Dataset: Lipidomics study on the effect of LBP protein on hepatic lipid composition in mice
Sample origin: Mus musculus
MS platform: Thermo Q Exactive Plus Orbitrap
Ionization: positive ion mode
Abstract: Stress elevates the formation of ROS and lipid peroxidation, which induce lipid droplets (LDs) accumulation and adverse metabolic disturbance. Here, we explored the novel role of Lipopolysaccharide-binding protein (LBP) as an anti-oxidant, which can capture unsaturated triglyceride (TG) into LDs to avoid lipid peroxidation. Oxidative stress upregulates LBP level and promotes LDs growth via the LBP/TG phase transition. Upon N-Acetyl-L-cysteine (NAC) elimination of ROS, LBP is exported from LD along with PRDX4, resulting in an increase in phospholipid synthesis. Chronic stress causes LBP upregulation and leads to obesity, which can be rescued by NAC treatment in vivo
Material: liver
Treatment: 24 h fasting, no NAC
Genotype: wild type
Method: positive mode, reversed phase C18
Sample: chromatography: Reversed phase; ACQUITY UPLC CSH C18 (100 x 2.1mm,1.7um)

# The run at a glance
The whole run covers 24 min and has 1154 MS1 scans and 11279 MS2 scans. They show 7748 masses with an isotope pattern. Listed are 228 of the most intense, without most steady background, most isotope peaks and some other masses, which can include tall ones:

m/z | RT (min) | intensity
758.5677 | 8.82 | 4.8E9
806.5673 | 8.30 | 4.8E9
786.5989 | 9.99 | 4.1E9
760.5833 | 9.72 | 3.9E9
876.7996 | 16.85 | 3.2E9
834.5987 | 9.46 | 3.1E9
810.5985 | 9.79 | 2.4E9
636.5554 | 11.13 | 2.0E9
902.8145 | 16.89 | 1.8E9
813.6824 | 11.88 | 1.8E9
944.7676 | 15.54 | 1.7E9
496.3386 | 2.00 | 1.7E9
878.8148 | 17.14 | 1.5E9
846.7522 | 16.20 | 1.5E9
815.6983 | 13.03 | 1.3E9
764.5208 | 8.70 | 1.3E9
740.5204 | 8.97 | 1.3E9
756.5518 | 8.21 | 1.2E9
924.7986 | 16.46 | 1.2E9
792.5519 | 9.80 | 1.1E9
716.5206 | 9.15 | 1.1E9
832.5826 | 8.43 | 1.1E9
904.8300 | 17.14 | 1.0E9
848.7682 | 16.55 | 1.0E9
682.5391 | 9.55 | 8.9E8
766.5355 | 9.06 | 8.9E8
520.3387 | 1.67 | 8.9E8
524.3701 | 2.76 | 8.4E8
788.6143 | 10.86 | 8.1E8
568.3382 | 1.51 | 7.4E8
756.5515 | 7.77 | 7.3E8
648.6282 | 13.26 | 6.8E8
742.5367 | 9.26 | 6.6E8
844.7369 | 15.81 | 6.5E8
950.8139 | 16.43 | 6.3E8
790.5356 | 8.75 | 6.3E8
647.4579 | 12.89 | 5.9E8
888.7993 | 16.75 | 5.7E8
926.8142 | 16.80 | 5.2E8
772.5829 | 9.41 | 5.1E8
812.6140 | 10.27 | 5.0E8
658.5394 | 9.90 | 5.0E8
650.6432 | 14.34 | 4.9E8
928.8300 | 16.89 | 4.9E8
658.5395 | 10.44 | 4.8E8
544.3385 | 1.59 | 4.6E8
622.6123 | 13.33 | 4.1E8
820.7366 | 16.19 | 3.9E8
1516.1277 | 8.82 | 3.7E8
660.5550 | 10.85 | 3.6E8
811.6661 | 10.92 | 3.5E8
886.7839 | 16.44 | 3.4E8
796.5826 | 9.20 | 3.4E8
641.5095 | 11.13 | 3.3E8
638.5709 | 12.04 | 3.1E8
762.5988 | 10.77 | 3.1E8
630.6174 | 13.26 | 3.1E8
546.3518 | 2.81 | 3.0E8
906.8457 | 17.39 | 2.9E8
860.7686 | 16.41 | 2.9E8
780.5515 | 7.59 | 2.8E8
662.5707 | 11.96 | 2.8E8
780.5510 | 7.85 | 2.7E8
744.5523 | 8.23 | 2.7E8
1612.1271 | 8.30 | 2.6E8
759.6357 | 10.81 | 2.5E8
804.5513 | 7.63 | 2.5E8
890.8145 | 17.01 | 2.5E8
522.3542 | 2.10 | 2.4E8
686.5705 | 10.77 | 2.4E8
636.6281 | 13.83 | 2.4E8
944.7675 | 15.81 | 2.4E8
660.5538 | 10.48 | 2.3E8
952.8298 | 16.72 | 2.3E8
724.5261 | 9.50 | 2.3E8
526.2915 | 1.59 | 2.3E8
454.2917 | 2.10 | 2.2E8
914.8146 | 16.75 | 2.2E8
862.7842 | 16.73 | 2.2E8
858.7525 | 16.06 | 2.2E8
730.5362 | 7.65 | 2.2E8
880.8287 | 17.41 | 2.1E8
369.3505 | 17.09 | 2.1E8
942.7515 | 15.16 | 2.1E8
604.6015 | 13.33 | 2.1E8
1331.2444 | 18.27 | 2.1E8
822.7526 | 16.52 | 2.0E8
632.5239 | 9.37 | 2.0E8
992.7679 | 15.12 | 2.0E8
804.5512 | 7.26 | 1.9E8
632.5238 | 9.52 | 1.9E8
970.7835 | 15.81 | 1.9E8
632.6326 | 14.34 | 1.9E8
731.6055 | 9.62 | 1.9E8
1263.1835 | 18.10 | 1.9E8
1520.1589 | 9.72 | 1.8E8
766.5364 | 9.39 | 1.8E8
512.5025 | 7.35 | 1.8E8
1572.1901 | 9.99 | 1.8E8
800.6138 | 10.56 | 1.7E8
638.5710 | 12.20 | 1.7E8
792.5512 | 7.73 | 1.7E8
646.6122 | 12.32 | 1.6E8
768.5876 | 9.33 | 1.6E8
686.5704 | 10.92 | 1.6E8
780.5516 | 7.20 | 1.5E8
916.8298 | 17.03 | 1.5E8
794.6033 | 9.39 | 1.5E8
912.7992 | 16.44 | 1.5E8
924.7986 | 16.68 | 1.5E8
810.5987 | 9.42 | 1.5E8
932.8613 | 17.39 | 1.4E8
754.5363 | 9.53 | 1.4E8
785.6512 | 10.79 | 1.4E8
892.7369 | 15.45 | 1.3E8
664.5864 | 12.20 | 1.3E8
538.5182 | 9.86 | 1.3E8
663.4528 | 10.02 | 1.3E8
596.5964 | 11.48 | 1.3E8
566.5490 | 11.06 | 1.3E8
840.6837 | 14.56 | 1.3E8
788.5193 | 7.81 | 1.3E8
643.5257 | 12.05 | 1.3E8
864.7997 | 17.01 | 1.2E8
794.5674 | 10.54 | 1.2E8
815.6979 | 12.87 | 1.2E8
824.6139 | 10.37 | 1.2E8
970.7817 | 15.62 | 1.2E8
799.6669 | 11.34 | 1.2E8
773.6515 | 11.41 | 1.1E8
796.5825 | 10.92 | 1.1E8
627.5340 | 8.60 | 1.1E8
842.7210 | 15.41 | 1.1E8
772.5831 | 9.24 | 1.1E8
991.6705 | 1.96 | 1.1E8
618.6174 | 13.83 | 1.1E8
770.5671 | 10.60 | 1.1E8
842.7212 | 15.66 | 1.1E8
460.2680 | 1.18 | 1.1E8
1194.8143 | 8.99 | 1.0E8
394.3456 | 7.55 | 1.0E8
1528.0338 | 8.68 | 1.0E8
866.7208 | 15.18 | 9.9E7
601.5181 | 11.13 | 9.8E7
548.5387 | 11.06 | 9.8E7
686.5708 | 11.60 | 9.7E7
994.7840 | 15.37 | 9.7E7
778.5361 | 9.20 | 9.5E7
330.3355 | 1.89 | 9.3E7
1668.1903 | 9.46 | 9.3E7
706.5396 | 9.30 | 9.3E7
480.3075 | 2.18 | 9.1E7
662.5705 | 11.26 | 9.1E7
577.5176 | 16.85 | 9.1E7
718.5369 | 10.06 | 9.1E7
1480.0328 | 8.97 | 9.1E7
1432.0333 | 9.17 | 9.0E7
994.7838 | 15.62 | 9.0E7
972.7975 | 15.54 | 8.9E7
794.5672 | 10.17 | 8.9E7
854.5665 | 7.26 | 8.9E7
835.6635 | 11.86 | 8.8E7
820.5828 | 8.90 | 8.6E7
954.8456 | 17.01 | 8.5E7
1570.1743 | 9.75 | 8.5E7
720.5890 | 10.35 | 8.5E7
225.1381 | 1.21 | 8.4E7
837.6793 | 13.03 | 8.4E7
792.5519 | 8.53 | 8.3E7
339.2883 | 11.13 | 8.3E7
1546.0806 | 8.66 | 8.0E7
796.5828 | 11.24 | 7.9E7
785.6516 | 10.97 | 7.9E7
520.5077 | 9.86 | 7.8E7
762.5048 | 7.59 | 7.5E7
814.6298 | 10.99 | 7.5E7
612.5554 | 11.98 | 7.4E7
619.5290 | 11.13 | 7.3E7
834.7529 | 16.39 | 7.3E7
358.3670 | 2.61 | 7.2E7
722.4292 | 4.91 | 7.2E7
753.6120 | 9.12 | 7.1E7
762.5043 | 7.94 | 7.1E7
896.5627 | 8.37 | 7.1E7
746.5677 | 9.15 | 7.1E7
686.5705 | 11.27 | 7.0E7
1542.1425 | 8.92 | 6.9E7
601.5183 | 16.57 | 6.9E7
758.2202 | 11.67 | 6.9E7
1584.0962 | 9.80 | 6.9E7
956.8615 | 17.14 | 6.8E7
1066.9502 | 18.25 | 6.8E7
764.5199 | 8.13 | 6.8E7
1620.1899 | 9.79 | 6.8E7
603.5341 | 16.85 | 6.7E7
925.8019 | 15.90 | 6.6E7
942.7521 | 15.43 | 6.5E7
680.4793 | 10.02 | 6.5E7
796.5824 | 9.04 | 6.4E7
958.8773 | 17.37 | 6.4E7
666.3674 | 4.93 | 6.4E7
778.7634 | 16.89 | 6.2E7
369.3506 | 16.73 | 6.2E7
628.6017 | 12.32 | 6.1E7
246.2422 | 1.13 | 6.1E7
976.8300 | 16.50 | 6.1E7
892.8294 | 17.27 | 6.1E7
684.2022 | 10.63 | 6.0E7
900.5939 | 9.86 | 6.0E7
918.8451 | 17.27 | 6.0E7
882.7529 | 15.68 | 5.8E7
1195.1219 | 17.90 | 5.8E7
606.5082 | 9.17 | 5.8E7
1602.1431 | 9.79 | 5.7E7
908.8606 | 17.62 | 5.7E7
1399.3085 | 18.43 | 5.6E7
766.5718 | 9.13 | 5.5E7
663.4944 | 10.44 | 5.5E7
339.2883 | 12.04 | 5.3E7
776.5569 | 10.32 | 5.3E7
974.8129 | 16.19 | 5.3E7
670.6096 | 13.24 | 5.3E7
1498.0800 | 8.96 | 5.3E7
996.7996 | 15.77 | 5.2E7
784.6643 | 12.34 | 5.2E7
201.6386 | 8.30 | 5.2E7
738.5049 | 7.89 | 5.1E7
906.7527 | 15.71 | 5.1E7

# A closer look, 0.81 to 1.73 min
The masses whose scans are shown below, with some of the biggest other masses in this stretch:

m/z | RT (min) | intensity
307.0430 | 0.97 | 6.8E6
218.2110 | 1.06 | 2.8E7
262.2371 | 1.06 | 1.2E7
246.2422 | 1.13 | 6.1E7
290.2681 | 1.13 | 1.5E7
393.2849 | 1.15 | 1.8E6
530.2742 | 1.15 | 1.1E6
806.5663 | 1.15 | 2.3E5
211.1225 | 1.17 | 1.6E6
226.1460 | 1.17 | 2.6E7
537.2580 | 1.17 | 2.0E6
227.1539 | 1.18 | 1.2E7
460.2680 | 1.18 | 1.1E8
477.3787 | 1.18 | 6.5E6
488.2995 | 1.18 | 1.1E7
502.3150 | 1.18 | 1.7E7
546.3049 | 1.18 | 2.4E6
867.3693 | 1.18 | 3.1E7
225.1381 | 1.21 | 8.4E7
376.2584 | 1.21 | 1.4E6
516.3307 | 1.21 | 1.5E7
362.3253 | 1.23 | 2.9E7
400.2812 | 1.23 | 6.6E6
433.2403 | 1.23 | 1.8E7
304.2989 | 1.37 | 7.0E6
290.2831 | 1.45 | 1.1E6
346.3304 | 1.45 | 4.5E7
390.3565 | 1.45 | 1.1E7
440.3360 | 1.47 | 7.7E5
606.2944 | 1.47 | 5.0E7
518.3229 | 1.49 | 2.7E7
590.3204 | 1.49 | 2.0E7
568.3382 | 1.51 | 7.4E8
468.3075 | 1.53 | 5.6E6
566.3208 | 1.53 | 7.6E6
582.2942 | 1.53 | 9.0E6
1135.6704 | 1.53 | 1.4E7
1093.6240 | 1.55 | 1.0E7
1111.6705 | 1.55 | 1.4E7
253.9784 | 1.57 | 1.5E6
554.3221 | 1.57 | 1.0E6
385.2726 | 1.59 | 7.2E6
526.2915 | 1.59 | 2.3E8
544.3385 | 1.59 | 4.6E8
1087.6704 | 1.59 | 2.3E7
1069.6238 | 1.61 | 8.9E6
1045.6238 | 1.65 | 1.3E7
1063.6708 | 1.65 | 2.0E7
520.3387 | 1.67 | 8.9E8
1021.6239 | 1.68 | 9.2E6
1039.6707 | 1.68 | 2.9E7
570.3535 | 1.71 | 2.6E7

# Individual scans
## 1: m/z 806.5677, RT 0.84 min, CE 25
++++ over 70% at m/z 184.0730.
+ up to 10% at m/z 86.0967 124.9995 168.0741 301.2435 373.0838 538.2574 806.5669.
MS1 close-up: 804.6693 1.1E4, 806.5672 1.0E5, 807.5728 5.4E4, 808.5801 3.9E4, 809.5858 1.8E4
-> Fragments are those of a phosphatidylcholine. Mass fits PC 38:6, C46H80NO8P, as [M+H]+. Sum composition; the individual chains are not resolved.
Peak assignments: 806.5669: C46H81NO8P+ (precursor); 184.0730: C5H15NO4P+

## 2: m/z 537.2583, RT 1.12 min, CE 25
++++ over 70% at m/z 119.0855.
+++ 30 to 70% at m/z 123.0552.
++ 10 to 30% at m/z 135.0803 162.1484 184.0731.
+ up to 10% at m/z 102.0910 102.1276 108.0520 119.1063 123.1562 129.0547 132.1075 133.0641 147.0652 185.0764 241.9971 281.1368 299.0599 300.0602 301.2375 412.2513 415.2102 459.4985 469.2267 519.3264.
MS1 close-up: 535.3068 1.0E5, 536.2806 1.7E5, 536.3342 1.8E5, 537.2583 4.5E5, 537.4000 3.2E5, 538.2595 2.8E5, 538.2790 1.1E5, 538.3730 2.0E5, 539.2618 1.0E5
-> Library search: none. Formula candidates: C30H37N2O7+ 0.21. Fragments with one fitting formula: 162.1484 C8H20NO2+, 119.0855 C9H11+.

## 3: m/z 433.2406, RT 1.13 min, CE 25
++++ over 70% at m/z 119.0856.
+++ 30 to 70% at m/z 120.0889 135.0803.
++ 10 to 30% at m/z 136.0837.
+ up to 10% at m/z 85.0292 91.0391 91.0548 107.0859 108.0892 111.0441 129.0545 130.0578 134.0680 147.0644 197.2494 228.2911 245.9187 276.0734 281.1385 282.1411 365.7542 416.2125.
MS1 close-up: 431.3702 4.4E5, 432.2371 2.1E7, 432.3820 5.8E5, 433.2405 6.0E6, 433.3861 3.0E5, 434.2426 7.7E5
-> Likely formula C24H30O6 ([M+NH4]+, ion C24H34NO6+). What was isolated is the M+1 isotope of that ion.

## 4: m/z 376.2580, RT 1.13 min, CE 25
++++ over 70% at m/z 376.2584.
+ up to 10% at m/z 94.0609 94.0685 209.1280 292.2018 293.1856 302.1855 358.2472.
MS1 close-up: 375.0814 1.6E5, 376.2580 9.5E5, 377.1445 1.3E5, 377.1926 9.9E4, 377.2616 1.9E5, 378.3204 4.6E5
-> Ion formula C21H34N3O3+; adduct and structure open.
Peak assignments: 376.2584: C21H34N3O3+ (precursor); 302.1855: C17H24N3O2+; 293.1856: C16H25N2O3+; 292.2018: C16H26N3O2+; 209.1280: C11H17N2O2+

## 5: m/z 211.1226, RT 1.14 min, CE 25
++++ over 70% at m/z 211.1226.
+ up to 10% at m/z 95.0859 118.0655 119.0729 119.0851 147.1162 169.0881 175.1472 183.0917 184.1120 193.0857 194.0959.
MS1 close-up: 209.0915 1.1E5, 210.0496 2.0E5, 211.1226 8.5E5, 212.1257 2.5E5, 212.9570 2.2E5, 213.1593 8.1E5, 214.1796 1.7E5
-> Likely formula C14H14N2 ([M+H]+, ion C14H15N2+).
Peak assignments: 211.1226: C14H15N2+ (precursor); 194.0959: C14H12N+; 184.1120: C13H14N+; 183.0917: C12H11N2+; 169.0881: C12H11N+•; 119.0851: C9H11+; 119.0729: C8H9N+•; 118.0655: C8H8N+; 95.0859: C7H11+
Chance of each structure for C14H14N2 [M+H]+: 15% 4-[(E)-2-(4-aminophenyl)ethenyl]aniline, Nc1ccc(C=Cc2ccc(N)cc2)cc1; 5% 4-(ethylideneamino)-N-phenylaniline, CC=Nc1ccc(Nc2ccccc2)cc1; 80% something else

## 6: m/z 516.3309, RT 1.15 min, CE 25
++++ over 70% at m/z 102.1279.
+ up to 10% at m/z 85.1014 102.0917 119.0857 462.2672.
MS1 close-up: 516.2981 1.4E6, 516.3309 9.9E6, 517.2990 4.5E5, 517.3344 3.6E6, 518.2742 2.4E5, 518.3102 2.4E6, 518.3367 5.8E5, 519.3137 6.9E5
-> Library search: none. Formula candidates: C30H46NO6+ 0.86. Under C30H46NO6+: assigned ions: 119.0857 C9H11+, 102.1279 C6H16N+, 102.0917 C5H12NO+.

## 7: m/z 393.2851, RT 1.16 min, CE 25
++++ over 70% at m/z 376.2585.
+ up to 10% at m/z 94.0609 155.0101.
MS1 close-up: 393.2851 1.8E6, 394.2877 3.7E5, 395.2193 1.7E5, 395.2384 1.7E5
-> Best ion formula, uncertain: C21H37N4O3+.
Peak assignments: 376.2585: C21H34N3O3+

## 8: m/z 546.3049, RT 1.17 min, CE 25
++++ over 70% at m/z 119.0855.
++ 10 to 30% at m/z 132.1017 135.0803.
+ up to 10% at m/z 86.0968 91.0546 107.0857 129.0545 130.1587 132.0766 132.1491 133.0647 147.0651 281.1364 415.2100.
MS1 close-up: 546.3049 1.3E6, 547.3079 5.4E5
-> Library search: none. Formula: undetermined. Fragments with one fitting formula: 119.0855 C9H11+, 86.0968 C5H12N+.

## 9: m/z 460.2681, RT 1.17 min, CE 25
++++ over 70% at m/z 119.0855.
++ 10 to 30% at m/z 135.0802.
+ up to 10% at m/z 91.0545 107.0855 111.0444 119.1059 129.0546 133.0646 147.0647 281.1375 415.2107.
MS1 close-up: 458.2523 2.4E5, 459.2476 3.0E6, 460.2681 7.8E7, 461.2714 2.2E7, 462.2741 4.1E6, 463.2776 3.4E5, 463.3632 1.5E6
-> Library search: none. Formula candidates: C26H38NO6+ 0.89. Under C26H38NO6+: peaks explained: 415.2107 C24H31O6+, 281.1375 C15H21O5+, 135.0802 C9H11O+, 119.0855 C9H11+.

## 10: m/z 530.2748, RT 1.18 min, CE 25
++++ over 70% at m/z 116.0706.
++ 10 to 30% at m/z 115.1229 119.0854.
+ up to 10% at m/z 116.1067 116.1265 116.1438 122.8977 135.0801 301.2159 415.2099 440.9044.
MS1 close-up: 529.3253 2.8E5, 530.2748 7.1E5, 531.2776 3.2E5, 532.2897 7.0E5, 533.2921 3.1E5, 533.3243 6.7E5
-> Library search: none. Formula candidates: C30H36N5O4+ 0.14. Fragments with one fitting formula: 119.0854 C9H11+, 116.0706 C5H10NO2+, 115.1229 C6H15N2+.

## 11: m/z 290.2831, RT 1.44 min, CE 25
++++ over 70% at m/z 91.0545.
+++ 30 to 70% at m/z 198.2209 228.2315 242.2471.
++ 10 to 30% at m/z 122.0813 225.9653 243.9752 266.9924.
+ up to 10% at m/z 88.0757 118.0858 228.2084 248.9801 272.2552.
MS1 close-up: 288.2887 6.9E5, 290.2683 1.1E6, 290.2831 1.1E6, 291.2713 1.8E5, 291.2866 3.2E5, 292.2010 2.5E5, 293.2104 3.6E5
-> Best ion formula, uncertain: C20H36N+. This scan alone may not settle the call.

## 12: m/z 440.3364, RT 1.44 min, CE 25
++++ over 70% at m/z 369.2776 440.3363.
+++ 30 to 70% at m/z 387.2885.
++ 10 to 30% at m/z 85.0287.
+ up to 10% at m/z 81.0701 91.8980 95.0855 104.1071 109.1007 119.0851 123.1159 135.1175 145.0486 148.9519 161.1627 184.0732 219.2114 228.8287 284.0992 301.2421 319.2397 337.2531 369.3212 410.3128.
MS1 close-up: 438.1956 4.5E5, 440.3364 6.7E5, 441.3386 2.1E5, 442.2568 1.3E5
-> Ion formula C25H46NO5+; adduct and structure open.

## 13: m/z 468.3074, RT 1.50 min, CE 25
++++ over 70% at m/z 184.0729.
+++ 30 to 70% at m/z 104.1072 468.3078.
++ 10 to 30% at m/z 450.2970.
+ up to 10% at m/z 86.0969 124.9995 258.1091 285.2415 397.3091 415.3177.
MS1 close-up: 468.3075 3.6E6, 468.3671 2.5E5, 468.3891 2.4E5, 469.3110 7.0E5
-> Level 3: LPC 14:0 | C22H46NO7P | [M+H]+.
Peak assignments: 468.3078: C22H47NO7P+ (precursor); 450.2970: C22H45NO6P+; 397.3091: C20H46O5P+; 184.0729: C5H15NO4P+; 104.1072: C5H14NO+; 86.0969: C5H12N+

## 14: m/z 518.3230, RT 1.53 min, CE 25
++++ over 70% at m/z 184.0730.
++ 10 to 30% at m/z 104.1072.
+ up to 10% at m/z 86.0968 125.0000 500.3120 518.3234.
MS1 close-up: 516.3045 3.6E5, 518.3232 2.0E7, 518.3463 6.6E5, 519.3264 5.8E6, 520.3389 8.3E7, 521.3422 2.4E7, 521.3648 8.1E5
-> LPC 18:3, C26H48NO7P, [M+H]+; lysophosphatidylcholine by its class-specific fragments.
Peak assignments: 518.3234: C26H49NO7P+ (precursor); 184.0730: C5H15NO4P+; 104.1072: C5H14NO+

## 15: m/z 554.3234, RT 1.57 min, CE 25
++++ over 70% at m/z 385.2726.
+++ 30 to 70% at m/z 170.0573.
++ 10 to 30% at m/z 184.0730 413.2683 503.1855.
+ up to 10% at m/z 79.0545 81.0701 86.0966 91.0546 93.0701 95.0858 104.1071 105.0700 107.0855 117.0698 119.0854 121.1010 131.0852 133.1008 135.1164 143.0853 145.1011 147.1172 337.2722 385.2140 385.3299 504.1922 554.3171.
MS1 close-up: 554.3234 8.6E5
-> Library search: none. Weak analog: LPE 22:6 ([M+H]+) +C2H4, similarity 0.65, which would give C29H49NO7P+. Formula candidates: C29H49NO7P+ 0.58. If right, neutral C29H48NO7P, [M+H]+. Under C29H49NO7P+: peaks explained: 184.0730 C5H15NO4P+, 170.0573 C4H13NO4P+, 145.1011 C11H13+, 133.1008 C10H13+, 131.0852 C10H11+, 119.0854 C9H11+, 107.0855 C8H11+, 105.0700 C8H9+, 104.1071 C5H14NO+, 95.0858 C7H11+, 93.0701 C7H9+, 91.0546 C7H7+, 81.0701 C6H9+, 79.0545 C6H7+.

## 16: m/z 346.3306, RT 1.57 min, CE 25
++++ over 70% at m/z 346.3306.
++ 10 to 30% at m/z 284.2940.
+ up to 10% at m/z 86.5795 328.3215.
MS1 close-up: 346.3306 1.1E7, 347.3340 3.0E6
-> [M+H]+ of C20H43NO3; a weak lead is 2-[2-(2-hydroxyethoxy)ethyl-tetradecylamino]ethanol, CCCCCCCCCCCCCCN(CCO)CCOCCO or something close to it. Likely class: Organonitrogen compounds.
Peak assignments: 346.3306: C20H44NO3+ (precursor); 328.3215: C20H42NO2+; 284.2940: C18H38NO+

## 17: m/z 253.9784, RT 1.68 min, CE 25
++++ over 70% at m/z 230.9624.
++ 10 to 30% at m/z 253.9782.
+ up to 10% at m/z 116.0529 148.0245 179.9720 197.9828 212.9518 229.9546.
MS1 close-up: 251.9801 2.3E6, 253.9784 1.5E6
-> Reads as inorganic or metal-containing ion.

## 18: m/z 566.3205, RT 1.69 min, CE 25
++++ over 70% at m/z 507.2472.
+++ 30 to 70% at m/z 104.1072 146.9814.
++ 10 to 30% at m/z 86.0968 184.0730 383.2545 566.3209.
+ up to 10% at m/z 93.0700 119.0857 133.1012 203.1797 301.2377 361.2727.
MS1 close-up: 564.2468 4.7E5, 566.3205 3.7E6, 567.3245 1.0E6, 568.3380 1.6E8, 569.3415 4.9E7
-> Ion formula C28H50NNaO7P+; adduct and structure open.
Peak assignments: 566.3209: C28H50NNaO7P+ (precursor); 507.2472: C25H41NaO7P+; 146.9814: C2H5NaO4P+; 104.1072: C5H14NO+; 86.0968: C5H12N+

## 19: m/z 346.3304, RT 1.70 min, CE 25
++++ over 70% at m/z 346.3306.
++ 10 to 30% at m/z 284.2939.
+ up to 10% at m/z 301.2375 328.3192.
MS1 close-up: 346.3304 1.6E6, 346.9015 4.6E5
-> Ion formula C20H44NO3+; adduct and structure open.
Peak assignments: 346.3306: C20H44NO3+ (precursor); 284.2939: C18H38NO+

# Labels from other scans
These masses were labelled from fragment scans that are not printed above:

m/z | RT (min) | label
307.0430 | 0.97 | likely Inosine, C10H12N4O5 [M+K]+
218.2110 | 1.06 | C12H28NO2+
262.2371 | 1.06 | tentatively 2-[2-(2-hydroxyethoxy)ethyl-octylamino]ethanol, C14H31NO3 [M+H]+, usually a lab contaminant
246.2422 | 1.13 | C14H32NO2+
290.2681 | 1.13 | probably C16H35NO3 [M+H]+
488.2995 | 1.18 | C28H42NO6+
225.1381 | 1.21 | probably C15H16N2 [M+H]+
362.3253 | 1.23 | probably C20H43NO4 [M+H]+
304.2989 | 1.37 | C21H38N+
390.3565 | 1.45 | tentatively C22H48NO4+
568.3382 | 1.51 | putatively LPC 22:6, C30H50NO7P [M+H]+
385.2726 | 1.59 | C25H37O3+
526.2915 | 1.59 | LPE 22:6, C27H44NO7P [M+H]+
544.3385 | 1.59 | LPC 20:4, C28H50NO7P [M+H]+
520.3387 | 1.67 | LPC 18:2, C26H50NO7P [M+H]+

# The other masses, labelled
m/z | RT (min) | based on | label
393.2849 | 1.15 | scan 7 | tentatively C21H37N4O3+
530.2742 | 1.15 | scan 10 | unknown
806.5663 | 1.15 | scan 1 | PC 38:6, C46H80NO8P [M+H]+
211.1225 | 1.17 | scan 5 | probably C14H14N2 [M+H]+
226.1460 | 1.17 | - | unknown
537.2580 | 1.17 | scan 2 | unknown
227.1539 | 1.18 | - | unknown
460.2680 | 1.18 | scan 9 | unknown
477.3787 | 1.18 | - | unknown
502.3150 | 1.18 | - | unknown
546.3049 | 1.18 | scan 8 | unknown
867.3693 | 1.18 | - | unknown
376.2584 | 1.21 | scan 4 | C21H34N3O3+
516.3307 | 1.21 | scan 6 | unknown
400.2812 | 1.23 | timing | probably [M+K]+ of the molecule that gives 362.3253 (C20H43NO4)
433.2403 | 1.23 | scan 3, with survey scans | probably an isotope peak of 432.2369
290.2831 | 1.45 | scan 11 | tentatively C20H36N+
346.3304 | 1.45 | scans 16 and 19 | tentatively 2-[2-(2-hydroxyethoxy)ethyl-tetradecylamino]ethanol or an isomer, C20H43NO3 [M+H]+, usually a lab contaminant
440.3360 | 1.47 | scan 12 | probably C25H46NO5+
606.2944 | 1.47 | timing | probably [M+K]+ of the molecule that gives 568.3382 (putatively LPC 22:6)
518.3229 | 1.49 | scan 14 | LPC 18:3, C26H48NO7P [M+H]+
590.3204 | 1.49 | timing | probably [M+Na]+ of the molecule that gives 568.3382 (putatively LPC 22:6)
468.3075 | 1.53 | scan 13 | LPC 14:0, C22H46NO7P [M+H]+
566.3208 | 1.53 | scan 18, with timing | probably [M+Na]+ of the molecule that gives 544.3385 (LPC 20:4)
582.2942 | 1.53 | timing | probably [M+K]+ of the molecule that gives 544.3385 (LPC 20:4)
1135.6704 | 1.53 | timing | probably [2M+H]+ of the molecule that gives 568.3382 (putatively LPC 22:6)
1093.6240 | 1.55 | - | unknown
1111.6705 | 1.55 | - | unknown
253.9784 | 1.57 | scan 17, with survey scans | probably an isotope peak of 251.9803
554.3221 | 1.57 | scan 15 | unknown
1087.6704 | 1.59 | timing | probably [2M+H]+ of the molecule that gives 544.3385 (LPC 20:4)
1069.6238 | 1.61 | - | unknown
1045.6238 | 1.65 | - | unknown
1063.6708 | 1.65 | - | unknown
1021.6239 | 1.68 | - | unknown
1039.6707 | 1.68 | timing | probably [2M+H]+ of the molecule that gives 520.3387 (LPC 18:2)
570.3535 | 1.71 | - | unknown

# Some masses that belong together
- At 1.23 min, 2 masses probably come from one molecule, C20H43NO4: 362.3253 [M+H]+ and 400.2812 [M+K]+.
- At 1.51 min, 4 masses probably come from one molecule, putatively LPC 22:6 (C30H50NO7P): 568.3382 [M+H]+, 590.3204 [M+Na]+, 606.2944 [M+K]+ and 1135.6704 [2M+H]+.
- At 1.59 min, 4 masses probably come from one molecule, LPC 20:4 (C28H50NO7P): 544.3385 [M+H]+, 566.3208 [M+Na]+, 582.2942 [M+K]+ and 1087.6704 [2M+H]+.
- At 1.67 min, 2 masses probably come from one molecule, LPC 18:2 (C26H50NO7P): 520.3387 [M+H]+ and 1039.6707 [2M+H]+.